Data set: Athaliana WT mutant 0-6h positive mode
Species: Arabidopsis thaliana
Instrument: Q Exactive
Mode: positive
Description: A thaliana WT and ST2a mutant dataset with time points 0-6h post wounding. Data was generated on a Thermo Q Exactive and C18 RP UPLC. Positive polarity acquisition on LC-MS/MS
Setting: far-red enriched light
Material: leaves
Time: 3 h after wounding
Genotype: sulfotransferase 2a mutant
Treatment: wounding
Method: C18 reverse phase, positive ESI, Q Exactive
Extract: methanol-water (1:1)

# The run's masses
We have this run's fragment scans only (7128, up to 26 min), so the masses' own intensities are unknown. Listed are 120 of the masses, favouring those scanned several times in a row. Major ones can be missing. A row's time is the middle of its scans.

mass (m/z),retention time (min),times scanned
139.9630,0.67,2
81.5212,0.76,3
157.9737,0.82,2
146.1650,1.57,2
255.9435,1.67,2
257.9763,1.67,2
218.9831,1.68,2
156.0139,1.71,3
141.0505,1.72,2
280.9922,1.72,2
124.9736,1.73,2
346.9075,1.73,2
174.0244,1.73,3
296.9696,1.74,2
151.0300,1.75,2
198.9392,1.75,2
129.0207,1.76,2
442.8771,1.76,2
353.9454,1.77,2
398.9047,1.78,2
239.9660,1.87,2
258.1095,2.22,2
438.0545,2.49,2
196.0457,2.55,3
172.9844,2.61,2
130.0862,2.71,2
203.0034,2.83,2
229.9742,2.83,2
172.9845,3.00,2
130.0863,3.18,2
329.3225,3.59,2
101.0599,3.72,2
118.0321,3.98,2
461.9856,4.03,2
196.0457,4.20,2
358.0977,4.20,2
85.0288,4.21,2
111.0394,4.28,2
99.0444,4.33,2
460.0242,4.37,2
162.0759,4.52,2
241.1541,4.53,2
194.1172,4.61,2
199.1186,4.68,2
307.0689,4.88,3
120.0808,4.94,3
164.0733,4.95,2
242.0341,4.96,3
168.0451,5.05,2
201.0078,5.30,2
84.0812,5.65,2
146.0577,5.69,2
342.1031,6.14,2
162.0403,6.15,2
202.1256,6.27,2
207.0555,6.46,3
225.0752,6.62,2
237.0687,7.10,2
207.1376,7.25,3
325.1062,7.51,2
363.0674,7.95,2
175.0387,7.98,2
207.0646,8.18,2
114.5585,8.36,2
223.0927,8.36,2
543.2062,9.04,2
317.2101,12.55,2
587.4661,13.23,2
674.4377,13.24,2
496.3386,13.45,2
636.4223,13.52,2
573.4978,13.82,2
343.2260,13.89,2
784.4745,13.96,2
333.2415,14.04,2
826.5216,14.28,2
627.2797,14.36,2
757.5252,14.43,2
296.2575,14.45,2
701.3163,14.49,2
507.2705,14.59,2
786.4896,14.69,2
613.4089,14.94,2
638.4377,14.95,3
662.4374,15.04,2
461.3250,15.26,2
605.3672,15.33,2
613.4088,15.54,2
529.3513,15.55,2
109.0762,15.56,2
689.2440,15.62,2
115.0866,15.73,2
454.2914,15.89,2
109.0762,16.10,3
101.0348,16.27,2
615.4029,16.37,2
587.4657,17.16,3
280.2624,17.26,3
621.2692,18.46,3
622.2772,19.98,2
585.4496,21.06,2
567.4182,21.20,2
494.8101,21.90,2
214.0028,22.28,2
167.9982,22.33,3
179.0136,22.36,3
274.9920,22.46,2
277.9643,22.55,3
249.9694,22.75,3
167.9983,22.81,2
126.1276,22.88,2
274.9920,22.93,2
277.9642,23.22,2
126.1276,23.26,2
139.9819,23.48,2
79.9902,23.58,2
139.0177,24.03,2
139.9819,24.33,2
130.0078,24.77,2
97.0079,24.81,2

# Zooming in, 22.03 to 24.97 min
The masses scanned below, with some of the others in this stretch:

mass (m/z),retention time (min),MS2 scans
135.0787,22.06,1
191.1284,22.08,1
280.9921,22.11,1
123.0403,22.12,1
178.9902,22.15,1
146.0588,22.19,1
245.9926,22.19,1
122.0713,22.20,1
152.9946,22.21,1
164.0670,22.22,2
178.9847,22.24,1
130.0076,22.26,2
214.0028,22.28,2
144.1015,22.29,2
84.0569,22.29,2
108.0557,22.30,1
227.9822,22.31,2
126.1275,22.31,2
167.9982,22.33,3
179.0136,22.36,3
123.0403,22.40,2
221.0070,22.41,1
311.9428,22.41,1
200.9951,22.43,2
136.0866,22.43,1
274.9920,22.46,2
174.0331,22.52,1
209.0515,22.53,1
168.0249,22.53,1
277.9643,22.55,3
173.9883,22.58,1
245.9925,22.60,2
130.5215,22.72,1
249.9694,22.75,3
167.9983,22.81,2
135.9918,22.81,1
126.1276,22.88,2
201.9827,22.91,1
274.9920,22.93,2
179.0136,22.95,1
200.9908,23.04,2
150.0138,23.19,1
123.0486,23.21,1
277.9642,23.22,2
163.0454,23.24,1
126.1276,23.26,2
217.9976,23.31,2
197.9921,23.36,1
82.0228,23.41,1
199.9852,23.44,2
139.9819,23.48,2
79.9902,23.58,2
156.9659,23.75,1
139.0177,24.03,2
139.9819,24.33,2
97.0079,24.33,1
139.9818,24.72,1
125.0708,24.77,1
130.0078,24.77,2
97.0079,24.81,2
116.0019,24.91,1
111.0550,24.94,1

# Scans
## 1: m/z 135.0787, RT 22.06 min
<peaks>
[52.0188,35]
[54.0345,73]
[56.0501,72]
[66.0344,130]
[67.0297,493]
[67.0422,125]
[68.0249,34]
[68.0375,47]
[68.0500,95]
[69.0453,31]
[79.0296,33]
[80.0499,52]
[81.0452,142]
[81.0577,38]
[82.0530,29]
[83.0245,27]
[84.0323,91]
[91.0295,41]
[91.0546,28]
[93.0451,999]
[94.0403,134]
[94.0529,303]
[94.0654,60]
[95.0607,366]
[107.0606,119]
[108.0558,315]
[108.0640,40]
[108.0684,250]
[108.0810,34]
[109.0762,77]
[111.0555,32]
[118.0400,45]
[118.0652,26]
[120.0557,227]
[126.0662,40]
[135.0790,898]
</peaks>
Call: Mass differences fit HCN to 108.0684. Low-mass fragments fit 120.0557 C6H6N3+, 108.0558 C5H6N3+, 107.0606 C6H7N2+, 95.0607 C5H7N2+, 94.0654 C6H8N+, 94.0403 C4H4N3+, 93.0451 C5H5N2+, 81.0452 C4H5N2+, 80.0499 C5H6N+, 68.0500 C4H6N+, 67.0297 C3H3N2+, 66.0344 C4H4N+, 56.0501 C3H6N+. No confident formula. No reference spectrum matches.

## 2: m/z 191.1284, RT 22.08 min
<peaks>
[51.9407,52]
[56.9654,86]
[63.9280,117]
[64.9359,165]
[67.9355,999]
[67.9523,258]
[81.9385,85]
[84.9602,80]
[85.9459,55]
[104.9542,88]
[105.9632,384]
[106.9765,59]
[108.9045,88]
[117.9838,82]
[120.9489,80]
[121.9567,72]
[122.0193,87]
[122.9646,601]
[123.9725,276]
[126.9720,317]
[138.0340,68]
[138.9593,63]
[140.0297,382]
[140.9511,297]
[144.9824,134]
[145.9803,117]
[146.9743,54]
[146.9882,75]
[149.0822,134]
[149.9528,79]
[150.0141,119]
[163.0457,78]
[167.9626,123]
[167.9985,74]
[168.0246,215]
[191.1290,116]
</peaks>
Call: Composition C10H15N4+; not identified further. This scan alone may not settle the call. Some main peaks are unassigned, so the spectrum may be mixed.

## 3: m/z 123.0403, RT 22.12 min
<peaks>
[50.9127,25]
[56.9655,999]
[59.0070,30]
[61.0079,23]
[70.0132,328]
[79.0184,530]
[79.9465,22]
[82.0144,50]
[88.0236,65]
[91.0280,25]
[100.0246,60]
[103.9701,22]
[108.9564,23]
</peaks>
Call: Probably not a sample metabolite as such: magnesium adduct ion, MgC4H7N2O+. Confidence 0.75.

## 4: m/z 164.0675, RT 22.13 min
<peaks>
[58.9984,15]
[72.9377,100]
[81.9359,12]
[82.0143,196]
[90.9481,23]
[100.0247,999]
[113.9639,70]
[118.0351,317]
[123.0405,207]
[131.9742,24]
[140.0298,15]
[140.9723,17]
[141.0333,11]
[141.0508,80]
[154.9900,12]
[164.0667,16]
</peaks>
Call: Probably not a sample metabolite as such: magnesium adduct ion, MgC6H10N3O+. Confidence 0.56.

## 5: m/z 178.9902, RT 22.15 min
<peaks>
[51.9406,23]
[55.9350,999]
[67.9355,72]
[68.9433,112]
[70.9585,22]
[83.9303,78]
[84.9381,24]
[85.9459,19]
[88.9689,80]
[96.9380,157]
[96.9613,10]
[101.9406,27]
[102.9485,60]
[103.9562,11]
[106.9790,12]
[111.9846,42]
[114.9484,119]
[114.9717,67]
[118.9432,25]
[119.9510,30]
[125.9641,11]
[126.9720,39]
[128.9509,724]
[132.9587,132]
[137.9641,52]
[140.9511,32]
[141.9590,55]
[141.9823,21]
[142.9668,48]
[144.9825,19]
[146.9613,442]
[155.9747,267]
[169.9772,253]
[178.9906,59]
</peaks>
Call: Likely inorganic or metal-containing ion. Confidence 0.80.

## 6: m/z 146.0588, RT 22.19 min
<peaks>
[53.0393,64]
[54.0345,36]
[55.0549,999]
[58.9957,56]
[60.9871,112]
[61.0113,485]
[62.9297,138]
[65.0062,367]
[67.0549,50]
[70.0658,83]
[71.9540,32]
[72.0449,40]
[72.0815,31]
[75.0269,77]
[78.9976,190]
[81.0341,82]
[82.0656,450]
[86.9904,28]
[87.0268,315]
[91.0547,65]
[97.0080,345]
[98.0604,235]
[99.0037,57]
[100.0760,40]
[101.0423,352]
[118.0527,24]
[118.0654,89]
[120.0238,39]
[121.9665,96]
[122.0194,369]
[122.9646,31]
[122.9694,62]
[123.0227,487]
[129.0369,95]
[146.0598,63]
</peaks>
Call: Low-mass fragments fit 118.0654 C8H8N+, 98.0604 C5H8NO+, 91.0547 C7H7+, 82.0656 C5H8N+, 81.0341 C5H5O+, 70.0658 C4H8N+, 67.0549 C5H7+, 55.0549 C4H7+, 53.0393 C4H5+. No confident formula. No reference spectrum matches.

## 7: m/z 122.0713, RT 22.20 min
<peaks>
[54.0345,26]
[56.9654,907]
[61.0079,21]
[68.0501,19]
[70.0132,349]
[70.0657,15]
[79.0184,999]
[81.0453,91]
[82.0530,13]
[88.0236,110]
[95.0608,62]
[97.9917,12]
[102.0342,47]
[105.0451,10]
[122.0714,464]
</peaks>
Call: Composition C6H8N3+; not identified further. Possibly formed in the source. Some main peaks are unassigned, so the spectrum may be mixed.

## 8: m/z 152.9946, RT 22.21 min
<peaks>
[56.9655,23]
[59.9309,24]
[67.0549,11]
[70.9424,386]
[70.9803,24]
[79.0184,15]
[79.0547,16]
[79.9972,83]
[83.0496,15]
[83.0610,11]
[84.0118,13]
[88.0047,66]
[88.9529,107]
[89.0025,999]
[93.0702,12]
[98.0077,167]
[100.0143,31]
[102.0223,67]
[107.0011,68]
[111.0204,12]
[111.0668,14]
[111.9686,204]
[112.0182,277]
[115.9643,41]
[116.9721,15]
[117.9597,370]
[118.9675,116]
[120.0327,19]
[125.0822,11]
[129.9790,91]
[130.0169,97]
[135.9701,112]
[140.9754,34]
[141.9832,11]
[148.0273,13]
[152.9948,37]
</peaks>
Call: Likely inorganic or metal-containing ion. This scan alone may not settle the call. Confidence 0.78.

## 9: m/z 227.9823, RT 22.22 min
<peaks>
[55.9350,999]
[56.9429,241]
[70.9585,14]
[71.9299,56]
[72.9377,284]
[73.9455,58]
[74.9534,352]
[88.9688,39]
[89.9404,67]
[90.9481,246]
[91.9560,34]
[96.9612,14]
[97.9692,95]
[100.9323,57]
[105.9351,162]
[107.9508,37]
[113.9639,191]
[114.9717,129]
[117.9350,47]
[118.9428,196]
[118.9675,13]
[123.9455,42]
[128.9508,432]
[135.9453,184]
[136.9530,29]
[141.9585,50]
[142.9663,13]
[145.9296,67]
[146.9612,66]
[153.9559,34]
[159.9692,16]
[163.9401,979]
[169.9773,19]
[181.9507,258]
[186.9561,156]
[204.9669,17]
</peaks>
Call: Likely inorganic or metal-containing ion. Confidence 0.80.

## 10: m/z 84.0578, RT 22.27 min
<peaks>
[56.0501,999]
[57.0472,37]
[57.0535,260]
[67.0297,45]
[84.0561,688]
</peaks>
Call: Likely formula C3H5N3 ([M+H]+, ion C3H6N3+).

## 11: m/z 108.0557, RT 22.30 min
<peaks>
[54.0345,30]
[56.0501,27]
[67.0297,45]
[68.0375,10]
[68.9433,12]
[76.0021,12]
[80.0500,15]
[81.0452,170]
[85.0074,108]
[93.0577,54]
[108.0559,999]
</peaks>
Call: Best ion formula, uncertain: C5H6N3+. Confidence 0.66.
Ranked candidates for C5H5N3 [M+H]+: 1-Methyl-1H-imidazole-4-carbonitrile, Cn1cnc(C#N)c1 (5%) | 1-methylimidazole-2-carbonitrile, Cn1ccnc1C#N (4%) | 3-methylimidazole-4-carbonitrile, Cn1cncc1C#N (3%) | none of these (88%)
Annotated peaks: 108.0559 = precursor | 81.0452 = C4H5N2+ loss of HCN | 67.0297 = C3H3N2+ loss of C2H3N | 54.0345 = C3H4N+ loss of C2H2N2

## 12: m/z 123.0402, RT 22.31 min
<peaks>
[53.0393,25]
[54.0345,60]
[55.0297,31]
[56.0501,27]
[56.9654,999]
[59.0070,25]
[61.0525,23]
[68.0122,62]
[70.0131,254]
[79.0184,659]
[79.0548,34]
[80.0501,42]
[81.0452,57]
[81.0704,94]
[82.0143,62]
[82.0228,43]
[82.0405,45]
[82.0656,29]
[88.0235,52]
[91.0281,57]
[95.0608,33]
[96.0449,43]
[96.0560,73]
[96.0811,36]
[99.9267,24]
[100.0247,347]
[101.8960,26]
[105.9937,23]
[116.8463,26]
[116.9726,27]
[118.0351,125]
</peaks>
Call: Probably not a sample metabolite as such: magnesium adduct ion, MgC4H7N2O+. This scan alone may not settle the call. Confidence 0.73.

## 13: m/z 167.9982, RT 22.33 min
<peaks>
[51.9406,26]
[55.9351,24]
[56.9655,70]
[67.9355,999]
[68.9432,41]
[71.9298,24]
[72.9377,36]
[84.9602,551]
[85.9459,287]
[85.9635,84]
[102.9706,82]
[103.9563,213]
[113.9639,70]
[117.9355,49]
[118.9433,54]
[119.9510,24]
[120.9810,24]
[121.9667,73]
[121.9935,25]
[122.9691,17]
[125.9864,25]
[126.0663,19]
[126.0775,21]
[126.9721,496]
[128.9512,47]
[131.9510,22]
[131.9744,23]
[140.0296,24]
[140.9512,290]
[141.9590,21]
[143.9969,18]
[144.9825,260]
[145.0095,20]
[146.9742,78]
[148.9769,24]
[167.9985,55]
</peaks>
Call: Likely inorganic or metal-containing ion. Confidence 0.80.

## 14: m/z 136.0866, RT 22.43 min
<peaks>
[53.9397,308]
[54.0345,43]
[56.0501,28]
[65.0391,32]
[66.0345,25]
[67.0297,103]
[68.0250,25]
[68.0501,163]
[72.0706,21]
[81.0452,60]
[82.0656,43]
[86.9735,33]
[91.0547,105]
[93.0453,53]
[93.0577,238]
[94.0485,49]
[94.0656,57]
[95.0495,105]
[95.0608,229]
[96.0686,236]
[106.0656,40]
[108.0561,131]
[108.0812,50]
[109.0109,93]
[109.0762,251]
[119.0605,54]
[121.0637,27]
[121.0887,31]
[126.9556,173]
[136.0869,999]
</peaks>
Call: Composition C7H10N3+; not identified further. Confidence 1.00.
Annotated peaks: 136.0869 = precursor | 119.0605 = C7H7N2+ loss of NH3 | 109.0762 = C6H9N2+ loss of HCN | 108.0561 = C5H6N3+ loss of C2H4 | 95.0608 = C5H7N2+ loss of C2H3N | 94.0656 = C6H8N+ loss of CH2N2 | 93.0577 = C6H7N+• | 93.0453 = C5H5N2+ loss of C2H5N | 82.0656 = C5H8N+ loss of C2H2N2 | 81.0452 = C4H5N2+ loss of C3H5N | 68.0501 = C4H6N+ loss of C3H4N2 | 67.0297 = C3H3N2+ loss of C4H7N | 66.0345 = C4H4N+ loss of C3H6N2 | 65.0391 = C5H5+ loss of C2H5N3 | 56.0501 = C3H6N+ loss of C4H4N2 | 54.0345 = C3H4N+ loss of C4H6N2

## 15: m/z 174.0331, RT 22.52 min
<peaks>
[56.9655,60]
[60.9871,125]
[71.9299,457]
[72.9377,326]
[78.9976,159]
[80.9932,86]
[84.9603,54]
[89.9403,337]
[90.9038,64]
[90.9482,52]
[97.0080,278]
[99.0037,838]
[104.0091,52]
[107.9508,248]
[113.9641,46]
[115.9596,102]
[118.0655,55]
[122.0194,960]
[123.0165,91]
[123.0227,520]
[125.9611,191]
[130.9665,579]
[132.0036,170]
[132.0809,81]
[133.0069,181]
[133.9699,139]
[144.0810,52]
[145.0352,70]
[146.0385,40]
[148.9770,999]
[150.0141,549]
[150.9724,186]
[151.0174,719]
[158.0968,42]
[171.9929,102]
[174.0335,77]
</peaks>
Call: Probably not a sample metabolite as such: iron adduct ion, FeC6H14O2+. Confidence 0.97.

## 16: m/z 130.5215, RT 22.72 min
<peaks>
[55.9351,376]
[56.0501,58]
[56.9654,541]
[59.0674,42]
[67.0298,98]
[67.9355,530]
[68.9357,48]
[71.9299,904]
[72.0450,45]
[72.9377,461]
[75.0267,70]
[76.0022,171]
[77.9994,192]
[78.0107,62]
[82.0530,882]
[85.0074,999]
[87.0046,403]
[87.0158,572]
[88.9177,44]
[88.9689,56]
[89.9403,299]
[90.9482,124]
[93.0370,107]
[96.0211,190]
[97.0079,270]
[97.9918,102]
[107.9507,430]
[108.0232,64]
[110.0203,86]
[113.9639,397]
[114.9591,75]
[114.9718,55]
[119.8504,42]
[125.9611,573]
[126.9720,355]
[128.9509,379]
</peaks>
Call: No confident formula. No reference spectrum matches.

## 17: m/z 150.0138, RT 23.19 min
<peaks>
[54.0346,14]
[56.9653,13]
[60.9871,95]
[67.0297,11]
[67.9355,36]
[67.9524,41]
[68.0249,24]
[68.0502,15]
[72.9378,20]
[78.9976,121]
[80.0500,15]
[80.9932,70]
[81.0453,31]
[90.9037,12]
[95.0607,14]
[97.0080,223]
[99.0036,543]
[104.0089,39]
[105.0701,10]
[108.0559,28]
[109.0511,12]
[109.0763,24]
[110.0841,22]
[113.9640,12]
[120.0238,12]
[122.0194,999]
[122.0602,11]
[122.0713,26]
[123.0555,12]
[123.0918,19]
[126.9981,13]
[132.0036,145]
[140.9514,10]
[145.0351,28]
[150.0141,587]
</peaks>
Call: Mass differences fit H2O to 132.0036, CO to 122.0194. No confident formula. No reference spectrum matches.

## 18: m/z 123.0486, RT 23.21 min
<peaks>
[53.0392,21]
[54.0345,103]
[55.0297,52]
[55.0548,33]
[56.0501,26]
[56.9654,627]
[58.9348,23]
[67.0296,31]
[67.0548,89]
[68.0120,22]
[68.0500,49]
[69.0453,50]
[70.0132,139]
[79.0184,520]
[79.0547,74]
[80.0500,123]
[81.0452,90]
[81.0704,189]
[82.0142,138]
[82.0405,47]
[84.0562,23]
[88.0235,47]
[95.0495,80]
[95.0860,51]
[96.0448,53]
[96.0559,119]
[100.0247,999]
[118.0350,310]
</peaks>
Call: No confident formula. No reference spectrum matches.

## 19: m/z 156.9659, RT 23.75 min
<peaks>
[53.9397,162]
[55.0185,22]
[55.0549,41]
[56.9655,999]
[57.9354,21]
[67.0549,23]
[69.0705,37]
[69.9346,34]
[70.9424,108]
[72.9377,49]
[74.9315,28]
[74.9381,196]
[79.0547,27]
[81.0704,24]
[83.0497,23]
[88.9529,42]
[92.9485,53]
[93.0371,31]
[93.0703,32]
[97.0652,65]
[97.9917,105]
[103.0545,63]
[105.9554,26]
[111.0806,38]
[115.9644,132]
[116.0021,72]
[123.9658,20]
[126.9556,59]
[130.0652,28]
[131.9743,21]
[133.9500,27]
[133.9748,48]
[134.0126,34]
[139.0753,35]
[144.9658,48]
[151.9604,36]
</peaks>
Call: Likely inorganic or metal-containing ion. Confidence 0.80.

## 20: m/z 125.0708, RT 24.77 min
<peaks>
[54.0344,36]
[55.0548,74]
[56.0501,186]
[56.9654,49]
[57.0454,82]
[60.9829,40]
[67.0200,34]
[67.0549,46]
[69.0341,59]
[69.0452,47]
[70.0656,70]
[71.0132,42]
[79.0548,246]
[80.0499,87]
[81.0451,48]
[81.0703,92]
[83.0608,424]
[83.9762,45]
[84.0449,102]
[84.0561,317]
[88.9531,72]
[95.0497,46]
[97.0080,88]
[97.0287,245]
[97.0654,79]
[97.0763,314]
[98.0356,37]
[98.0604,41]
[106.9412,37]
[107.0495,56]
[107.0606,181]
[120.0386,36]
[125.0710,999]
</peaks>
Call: Likely formula C6H8N2O ([M+H]+, ion C6H9N2O+). Confidence 0.75.
Annotated peaks: 125.0710 = precursor | 107.0606 = C6H7N2+ loss of H2O | 98.0604 = C5H8NO+ loss of HCN | 97.0763 = C5H9N2+ loss of CO | 84.0449 = C4H6NO+ loss of C2H3N | 83.0608 = C4H7N2+ loss of C2H2O | 81.0451 = C4H5N2+ loss of C2H4O | 80.0499 = C5H6N+ loss of CH3NO | 70.0656 = C4H8N+ loss of C2HNO | 69.0452 = C3H5N2+ loss of C3H4O | 69.0341 = C4H5O+ loss of C2H4N2 | 67.0549 = C5H7+ loss of CH2N2O | 57.0454 = C2H5N2+ loss of C4H4O | 56.0501 = C3H6N+ loss of C3H3NO | 55.0548 = C4H7+ loss of C2H2N2O | 54.0344 = C3H4N+ loss of C3H5NO

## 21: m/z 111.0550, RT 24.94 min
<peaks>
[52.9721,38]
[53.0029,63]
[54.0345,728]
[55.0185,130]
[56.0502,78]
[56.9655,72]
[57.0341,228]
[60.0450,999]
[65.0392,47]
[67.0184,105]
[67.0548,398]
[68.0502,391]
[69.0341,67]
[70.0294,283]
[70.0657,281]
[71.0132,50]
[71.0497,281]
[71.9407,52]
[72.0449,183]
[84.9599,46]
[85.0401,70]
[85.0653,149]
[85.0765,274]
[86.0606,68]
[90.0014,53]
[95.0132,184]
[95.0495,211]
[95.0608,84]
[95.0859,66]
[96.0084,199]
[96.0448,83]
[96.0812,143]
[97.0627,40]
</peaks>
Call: Composition C5H7N2O+; not identified further.

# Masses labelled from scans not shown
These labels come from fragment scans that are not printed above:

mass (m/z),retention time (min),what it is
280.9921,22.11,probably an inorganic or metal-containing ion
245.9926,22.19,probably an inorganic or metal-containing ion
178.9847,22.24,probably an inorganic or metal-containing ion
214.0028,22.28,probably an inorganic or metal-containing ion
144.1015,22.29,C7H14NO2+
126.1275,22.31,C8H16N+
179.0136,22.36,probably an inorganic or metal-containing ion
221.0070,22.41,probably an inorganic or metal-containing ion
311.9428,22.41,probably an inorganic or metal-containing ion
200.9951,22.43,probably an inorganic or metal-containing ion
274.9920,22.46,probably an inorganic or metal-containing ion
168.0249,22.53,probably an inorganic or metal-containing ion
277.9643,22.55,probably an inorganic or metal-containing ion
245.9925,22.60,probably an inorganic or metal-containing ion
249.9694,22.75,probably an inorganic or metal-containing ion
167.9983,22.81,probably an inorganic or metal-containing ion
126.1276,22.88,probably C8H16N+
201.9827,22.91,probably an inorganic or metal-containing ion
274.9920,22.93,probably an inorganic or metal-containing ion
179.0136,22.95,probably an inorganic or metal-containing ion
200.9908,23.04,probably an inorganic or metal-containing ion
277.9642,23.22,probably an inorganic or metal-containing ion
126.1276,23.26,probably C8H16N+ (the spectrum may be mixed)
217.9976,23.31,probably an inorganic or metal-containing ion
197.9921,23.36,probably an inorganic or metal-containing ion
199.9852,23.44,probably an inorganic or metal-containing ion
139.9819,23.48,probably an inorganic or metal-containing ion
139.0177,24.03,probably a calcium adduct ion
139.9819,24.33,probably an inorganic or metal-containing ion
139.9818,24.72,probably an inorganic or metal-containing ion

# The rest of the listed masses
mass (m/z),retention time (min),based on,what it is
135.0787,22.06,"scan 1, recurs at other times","unassigned (perhaps background, or a peak's tail)"
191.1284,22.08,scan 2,probably C10H15N4+ (the spectrum may be mixed)
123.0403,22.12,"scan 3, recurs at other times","probably a magnesium adduct ion (perhaps background, or a peak's tail)"
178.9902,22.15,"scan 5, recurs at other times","probably an inorganic or metal-containing ion (perhaps background, or a peak's tail)"
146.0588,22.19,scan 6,unassigned
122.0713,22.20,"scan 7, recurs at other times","probably C6H8N3+ (the spectrum may be mixed) (perhaps background, or a peak's tail)"
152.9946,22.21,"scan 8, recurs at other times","probably an inorganic or metal-containing ion (perhaps background, or a peak's tail)"
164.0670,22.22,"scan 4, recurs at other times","probably a magnesium adduct ion (perhaps background, or a peak's tail)"
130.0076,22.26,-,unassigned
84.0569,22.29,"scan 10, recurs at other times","probably C3H5N3 [M+H]+ (perhaps background, or a peak's tail)"
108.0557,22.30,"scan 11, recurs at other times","tentatively C5H6N3+ (perhaps background, or a peak's tail)"
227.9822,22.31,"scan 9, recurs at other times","probably an inorganic or metal-containing ion (perhaps background, or a peak's tail)"
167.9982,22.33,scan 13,probably an inorganic or metal-containing ion
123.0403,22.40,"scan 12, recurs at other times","probably a magnesium adduct ion (perhaps background, or a peak's tail)"
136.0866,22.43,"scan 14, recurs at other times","C7H10N3+ (perhaps background, or a peak's tail)"
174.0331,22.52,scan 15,probably an iron adduct ion
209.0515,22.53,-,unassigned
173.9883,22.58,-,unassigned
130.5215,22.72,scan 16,unassigned
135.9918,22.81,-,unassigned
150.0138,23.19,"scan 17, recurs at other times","unassigned (perhaps background, or a peak's tail)"
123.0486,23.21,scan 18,unassigned
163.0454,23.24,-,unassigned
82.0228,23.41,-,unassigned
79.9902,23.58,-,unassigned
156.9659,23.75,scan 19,probably an inorganic or metal-containing ion
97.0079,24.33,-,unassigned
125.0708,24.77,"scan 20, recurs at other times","probably C6H8N2O [M+H]+ (perhaps background, or a peak's tail)"
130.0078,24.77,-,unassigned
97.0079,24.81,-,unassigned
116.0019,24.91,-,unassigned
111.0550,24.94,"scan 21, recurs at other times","probably C5H7N2O+ (perhaps background, or a peak's tail)"